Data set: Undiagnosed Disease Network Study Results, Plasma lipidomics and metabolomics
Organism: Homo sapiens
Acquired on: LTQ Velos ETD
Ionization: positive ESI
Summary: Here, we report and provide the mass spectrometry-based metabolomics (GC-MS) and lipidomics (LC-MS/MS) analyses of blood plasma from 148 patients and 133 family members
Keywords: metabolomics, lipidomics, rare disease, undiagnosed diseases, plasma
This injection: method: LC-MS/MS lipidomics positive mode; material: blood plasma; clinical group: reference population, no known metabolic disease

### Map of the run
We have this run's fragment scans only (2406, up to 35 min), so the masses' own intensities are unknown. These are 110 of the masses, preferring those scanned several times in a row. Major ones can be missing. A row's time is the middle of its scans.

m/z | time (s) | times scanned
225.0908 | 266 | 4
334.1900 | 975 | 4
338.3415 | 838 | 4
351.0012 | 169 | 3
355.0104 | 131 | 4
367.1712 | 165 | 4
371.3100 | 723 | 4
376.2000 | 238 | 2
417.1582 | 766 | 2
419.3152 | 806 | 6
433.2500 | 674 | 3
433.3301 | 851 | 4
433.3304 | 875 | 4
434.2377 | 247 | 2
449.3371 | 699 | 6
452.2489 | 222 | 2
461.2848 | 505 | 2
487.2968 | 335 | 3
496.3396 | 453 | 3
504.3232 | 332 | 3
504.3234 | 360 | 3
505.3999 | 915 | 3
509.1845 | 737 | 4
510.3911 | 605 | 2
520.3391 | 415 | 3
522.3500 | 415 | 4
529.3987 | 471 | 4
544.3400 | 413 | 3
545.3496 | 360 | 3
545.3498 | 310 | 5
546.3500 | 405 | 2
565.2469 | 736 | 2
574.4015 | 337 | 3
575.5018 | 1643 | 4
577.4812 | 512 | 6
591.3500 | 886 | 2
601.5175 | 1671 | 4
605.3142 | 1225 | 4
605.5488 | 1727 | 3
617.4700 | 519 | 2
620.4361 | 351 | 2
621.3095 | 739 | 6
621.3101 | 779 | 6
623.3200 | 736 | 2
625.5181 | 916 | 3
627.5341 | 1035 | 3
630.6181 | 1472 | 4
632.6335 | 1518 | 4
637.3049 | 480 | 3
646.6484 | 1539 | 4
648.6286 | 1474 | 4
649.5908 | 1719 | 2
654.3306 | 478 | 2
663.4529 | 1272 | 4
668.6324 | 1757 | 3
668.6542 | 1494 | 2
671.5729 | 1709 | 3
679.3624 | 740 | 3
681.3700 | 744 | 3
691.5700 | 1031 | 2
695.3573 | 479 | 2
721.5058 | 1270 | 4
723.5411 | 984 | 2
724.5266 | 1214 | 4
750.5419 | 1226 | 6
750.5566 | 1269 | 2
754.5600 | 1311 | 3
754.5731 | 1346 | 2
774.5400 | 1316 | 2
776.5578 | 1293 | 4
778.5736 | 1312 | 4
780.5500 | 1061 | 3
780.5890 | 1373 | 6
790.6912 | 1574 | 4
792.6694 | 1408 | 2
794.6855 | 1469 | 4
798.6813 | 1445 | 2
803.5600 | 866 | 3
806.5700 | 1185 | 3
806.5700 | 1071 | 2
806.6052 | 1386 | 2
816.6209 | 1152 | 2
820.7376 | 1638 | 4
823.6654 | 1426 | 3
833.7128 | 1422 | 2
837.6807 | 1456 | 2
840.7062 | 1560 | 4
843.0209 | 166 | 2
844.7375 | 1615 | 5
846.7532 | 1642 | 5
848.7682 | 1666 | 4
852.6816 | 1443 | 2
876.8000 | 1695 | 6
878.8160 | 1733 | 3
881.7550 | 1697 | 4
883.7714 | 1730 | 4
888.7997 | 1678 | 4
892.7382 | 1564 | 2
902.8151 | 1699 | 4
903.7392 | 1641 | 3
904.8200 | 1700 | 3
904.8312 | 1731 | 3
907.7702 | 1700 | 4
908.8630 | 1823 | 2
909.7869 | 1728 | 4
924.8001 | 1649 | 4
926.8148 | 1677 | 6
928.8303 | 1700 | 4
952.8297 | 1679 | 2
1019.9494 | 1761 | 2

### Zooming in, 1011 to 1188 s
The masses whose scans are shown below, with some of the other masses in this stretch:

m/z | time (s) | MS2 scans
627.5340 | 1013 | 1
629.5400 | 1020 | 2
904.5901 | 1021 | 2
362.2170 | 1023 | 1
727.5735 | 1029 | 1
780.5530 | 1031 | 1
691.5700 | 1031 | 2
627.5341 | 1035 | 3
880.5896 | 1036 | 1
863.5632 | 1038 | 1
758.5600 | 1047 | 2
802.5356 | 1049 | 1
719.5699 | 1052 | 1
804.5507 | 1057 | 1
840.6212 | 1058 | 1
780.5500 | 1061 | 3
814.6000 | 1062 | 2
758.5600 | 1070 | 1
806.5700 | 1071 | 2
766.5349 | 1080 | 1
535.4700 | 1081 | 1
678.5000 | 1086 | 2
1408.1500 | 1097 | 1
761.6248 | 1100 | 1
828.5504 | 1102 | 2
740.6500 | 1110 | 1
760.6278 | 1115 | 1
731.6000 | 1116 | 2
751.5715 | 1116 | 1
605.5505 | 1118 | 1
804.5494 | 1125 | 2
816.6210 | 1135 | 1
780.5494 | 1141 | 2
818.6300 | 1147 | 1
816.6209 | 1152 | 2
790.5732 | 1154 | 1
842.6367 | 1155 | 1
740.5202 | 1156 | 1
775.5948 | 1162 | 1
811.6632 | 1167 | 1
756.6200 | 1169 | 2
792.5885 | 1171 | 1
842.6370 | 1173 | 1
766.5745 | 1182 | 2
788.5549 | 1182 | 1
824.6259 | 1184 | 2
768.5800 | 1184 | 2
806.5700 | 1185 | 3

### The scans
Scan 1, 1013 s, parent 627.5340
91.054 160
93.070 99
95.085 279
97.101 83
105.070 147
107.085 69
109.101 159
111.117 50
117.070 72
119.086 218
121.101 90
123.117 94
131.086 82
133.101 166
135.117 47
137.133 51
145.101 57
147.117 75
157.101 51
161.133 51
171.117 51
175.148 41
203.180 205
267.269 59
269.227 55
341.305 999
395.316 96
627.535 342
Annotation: Ion formula probably C41H71O4+.
Peak formulas, by exact mass:
- 91.054 C7H7+
- 93.070 C7H9+
- 95.085 C7H11+
- 97.101 C7H13+
- 105.070 C8H9+
- 107.085 C8H11+
- 109.101 C8H13+
- 111.117 C8H15+
- 117.070 C9H9+
- 119.086 C9H11+
- 121.101 C9H13+
- 123.117 C9H15+
- 131.086 C10H11+
- 133.101 C10H13+
- 135.117 C10H15+
- 137.133 C10H17+
- 145.101 C11H13+
- 147.117 C11H15+
- 157.101 C12H13+
- 161.133 C12H17+
- 171.117 C13H15+
- 175.148 C13H19+
- 203.180 C15H23+
- 267.269 C18H35O+
- 269.227 C20H29+
- 341.305 C21H41O3+
- 395.316 C24H43O4+
- 627.535 precursor

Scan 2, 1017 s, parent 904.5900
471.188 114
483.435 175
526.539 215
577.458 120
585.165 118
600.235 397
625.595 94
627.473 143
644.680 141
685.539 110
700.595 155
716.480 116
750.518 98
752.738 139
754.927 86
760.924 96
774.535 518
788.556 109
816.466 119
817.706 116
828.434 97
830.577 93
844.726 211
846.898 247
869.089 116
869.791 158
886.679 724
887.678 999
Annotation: Ion formula probably C47H87NO13P+.

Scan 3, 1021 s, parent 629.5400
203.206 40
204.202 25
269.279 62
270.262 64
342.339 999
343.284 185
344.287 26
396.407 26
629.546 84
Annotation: Ion formula probably C41H71O4+. What was isolated is the M+2 isotope of that ion.

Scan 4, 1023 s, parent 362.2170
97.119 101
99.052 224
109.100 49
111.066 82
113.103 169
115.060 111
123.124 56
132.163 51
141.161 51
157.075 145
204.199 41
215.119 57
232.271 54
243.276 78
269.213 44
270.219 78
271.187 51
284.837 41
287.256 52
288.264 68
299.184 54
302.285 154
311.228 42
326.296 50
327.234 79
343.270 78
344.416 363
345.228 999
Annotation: Ion formula probably C17H32NO7+. A better scan would help confirm this.

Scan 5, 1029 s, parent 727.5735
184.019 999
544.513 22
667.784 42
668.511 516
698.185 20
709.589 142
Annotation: Ion C41H80N2O6P+, likely [M+H]+ of C41H79N2O6P; structure open. A better scan would help confirm this.
Peak formulas, by exact mass:
- 668.511 C39H73O6P+•

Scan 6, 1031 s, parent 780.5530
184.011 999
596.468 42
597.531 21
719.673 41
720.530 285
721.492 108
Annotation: Ion formula probably C44H79NO8P+. Much of the strong signal is not assigned to this ion.

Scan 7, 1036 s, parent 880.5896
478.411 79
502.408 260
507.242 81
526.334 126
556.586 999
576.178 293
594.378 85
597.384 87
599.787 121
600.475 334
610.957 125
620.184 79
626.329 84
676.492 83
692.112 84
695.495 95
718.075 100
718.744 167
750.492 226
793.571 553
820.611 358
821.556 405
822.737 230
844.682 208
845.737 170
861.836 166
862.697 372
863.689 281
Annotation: Ion formula probably C45H87NO13P+. A better scan would help confirm this.

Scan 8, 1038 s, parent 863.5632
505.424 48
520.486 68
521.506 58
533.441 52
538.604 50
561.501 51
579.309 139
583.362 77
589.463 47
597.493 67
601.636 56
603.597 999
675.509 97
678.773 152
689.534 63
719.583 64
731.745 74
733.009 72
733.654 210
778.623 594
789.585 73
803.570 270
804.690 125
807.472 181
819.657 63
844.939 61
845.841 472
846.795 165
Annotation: Ion formula probably C45H84O13P+. A better scan would help confirm this.

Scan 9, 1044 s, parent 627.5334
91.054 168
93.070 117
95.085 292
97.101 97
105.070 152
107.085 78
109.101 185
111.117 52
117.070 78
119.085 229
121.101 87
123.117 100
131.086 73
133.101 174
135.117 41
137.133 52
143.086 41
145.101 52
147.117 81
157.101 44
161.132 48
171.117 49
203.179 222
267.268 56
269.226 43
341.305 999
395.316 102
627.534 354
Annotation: Ion formula probably C41H71O4+.
Peak formulas, by exact mass:
- 91.054 C7H7+
- 93.070 C7H9+
- 95.085 C7H11+
- 97.101 C7H13+
- 105.070 C8H9+
- 107.085 C8H11+
- 109.101 C8H13+
- 111.117 C8H15+
- 117.070 C9H9+
- 119.085 C9H11+
- 121.101 C9H13+
- 123.117 C9H15+
- 131.086 C10H11+
- 133.101 C10H13+
- 135.117 C10H15+
- 137.133 C10H17+
- 143.086 C11H11+
- 145.101 C11H13+
- 147.117 C11H15+
- 157.101 C12H13+
- 161.132 C12H17+
- 171.117 C13H15+
- 203.179 C15H23+
- 267.268 C18H35O+
- 269.226 C20H29+
- 341.305 C21H41O3+
- 395.316 C24H43O4+
- 627.534 precursor

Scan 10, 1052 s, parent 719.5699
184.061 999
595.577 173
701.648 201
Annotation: Probably SM 34:1;O3, C39H79N2O7P, as [M+H]+. A better scan would help confirm this.
Peak formulas, by exact mass:
- 184.061 C8H10NO4+
- 595.577 C37H75N2O3+

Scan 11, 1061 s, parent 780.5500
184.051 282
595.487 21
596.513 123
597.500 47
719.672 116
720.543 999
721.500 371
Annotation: Ion formula probably C44H79NO8P+.

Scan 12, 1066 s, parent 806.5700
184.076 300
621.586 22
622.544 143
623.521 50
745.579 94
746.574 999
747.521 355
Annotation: Ion formula probably C46H81NO8P+.

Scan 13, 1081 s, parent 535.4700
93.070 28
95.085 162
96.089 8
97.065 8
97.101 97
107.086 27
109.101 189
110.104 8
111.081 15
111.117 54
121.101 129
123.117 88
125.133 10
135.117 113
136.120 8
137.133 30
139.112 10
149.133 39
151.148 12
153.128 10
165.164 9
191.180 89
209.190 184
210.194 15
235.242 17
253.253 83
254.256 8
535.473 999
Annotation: Ion formula probably C34H63O4+.
Peak formulas, by exact mass:
- 93.070 C7H9+
- 95.085 C7H11+
- 97.065 C6H9O+
- 97.101 C7H13+
- 107.086 C8H11+
- 109.101 C8H13+
- 111.081 C7H11O+
- 111.117 C8H15+
- 121.101 C9H13+
- 123.117 C9H15+
- 125.133 C9H17+
- 135.117 C10H15+
- 137.133 C10H17+
- 139.112 C9H15O+
- 149.133 C11H17+
- 151.148 C11H19+
- 153.128 C10H17O+
- 165.164 C12H21+
- 191.180 C14H23+
- 209.190 C14H25O+
- 235.242 C17H31+
- 253.253 C17H33O+
- 535.473 precursor

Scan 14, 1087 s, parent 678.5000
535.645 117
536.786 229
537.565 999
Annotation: Likely inorganic or metal-containing ion. A better scan would help confirm this.

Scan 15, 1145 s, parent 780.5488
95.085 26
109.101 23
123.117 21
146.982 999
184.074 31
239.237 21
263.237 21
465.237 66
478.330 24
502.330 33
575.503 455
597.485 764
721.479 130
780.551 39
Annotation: Ion C42H80NNaO8P+, likely [M+Na]+ of C42H80NO8P; structure open.
Peak formulas, by exact mass:
- 146.982 C2H5NaO4P+
- 465.237 C23H39NaO6P+
- 575.503 C37H67O4+
- 721.479 C39H71NaO8P+ (loss of C3H9N)
- 780.551 precursor

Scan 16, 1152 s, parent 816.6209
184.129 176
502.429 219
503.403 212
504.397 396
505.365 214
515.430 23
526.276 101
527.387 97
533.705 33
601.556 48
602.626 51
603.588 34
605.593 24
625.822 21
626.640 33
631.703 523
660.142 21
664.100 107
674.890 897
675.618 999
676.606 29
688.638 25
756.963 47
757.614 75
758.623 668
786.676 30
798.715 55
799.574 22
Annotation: Ion formula probably C44H87N3O8P+. Another ion of the same compound would help confirm this.

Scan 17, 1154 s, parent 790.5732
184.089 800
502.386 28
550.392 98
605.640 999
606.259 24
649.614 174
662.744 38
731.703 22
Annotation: Ion formula probably C46H81NO7P+. A better scan would help confirm this. Much of the strong signal is not assigned to this ion.

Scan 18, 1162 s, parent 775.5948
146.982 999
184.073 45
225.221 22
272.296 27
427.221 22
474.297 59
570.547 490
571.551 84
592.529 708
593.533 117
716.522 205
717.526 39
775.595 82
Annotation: Ion formula probably C42H84N2O8P+. A better scan would help confirm this.
Peak formulas, by exact mass:
- 184.073 C5H15NO4P+
- 474.297 C24H45NO6P+
- 592.529 C37H70NO4+
- 716.522 C39H75NO8P+ (loss of C3H9N)
- 775.595 precursor

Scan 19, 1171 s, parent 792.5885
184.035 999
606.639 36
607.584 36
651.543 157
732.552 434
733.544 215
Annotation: Ion formula probably C46H83NO7P+. A better scan would help confirm this.

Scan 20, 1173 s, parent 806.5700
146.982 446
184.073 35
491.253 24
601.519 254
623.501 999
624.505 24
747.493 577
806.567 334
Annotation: Ion formula probably C44H82NNaO8P+. Class: Glycerophospholipids.
Peak formulas, by exact mass:
- 146.982 C2H5NaO4P+
- 601.519 C39H69O4+
- 747.493 C41H73NaO8P+ (loss of C3H9N)
- 806.567 precursor

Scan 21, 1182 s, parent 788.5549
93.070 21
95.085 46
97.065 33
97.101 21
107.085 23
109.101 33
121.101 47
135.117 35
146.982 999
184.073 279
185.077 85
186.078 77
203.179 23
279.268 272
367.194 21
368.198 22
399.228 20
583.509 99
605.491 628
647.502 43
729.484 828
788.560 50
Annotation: [M+Na]+ of PC O-36:5, C44H80NO7P.
Peak formulas, by exact mass:
- 95.085 C7H11+
- 121.101 C9H13+
- 146.982 C2H5NaO4P+
- 279.268 C19H35O+
- 583.509 C39H67O3+
- 729.484 C41H71NaO7P+ (loss of C3H9N)
- 788.560 precursor

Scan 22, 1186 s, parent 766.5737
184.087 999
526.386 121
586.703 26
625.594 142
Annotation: Comes out with scan 21, and together they fit one molecule, C44H80NO7P, as [M+Na]+ there and [M+H]+ here. So this ion is probably C44H81NO7P+.

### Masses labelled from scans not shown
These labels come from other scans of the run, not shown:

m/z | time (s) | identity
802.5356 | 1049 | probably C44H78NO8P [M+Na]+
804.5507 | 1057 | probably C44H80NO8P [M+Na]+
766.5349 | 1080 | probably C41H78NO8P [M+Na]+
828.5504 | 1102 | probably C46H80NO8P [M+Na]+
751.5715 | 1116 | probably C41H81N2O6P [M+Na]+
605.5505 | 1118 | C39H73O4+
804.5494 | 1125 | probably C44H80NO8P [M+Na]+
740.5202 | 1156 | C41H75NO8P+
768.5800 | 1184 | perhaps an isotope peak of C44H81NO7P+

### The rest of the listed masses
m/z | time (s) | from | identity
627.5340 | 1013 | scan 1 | tentatively C41H71O4+
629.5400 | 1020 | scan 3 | perhaps an isotope peak of C41H71O4+
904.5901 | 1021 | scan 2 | tentatively C47H87NO13P+
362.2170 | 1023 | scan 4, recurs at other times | tentatively C17H32NO7+ (perhaps background, or a peak's tail)
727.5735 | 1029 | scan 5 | probably C41H79N2O6P [M+H]+
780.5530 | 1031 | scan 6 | tentatively C44H79NO8P+ (the spectrum may be mixed)
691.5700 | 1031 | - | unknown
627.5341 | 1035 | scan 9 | tentatively C41H71O4+
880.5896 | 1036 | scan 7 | tentatively C45H87NO13P+
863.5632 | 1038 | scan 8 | tentatively C45H84O13P+
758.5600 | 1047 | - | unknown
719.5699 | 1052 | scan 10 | likely SM 34:1;O3, C39H79N2O7P [M+H]+
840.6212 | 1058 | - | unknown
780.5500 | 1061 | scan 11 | tentatively C44H79NO8P+
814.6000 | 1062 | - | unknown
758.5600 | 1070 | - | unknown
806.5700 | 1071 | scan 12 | tentatively C46H81NO8P+
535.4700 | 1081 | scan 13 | tentatively C34H63O4+
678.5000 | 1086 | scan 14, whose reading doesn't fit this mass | unknown
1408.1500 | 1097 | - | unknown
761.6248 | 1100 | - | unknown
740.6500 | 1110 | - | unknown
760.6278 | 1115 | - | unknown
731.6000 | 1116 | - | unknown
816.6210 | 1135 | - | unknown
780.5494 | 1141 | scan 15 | probably C42H80NO8P [M+Na]+
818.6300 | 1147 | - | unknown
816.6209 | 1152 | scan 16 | tentatively C44H87N3O8P+
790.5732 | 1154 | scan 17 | tentatively C46H81NO7P+ (the spectrum may be mixed)
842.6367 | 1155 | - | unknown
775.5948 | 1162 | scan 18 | tentatively C42H84N2O8P+
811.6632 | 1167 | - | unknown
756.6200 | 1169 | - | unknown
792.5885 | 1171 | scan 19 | tentatively C46H83NO7P+
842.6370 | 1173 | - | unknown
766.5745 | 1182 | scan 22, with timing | probably [M+H]+ of the molecule that gives 788.5549 (PC O-36:5)
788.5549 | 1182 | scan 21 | PC O-36:5, C44H80NO7P [M+Na]+
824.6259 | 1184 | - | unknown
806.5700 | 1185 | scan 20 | tentatively C44H82NNaO8P+

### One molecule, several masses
- At 1182 s, 2 masses probably come from one molecule, PC O-36:5 (C44H80NO7P): 788.5549 [M+Na]+ and 766.5745 [M+H]+.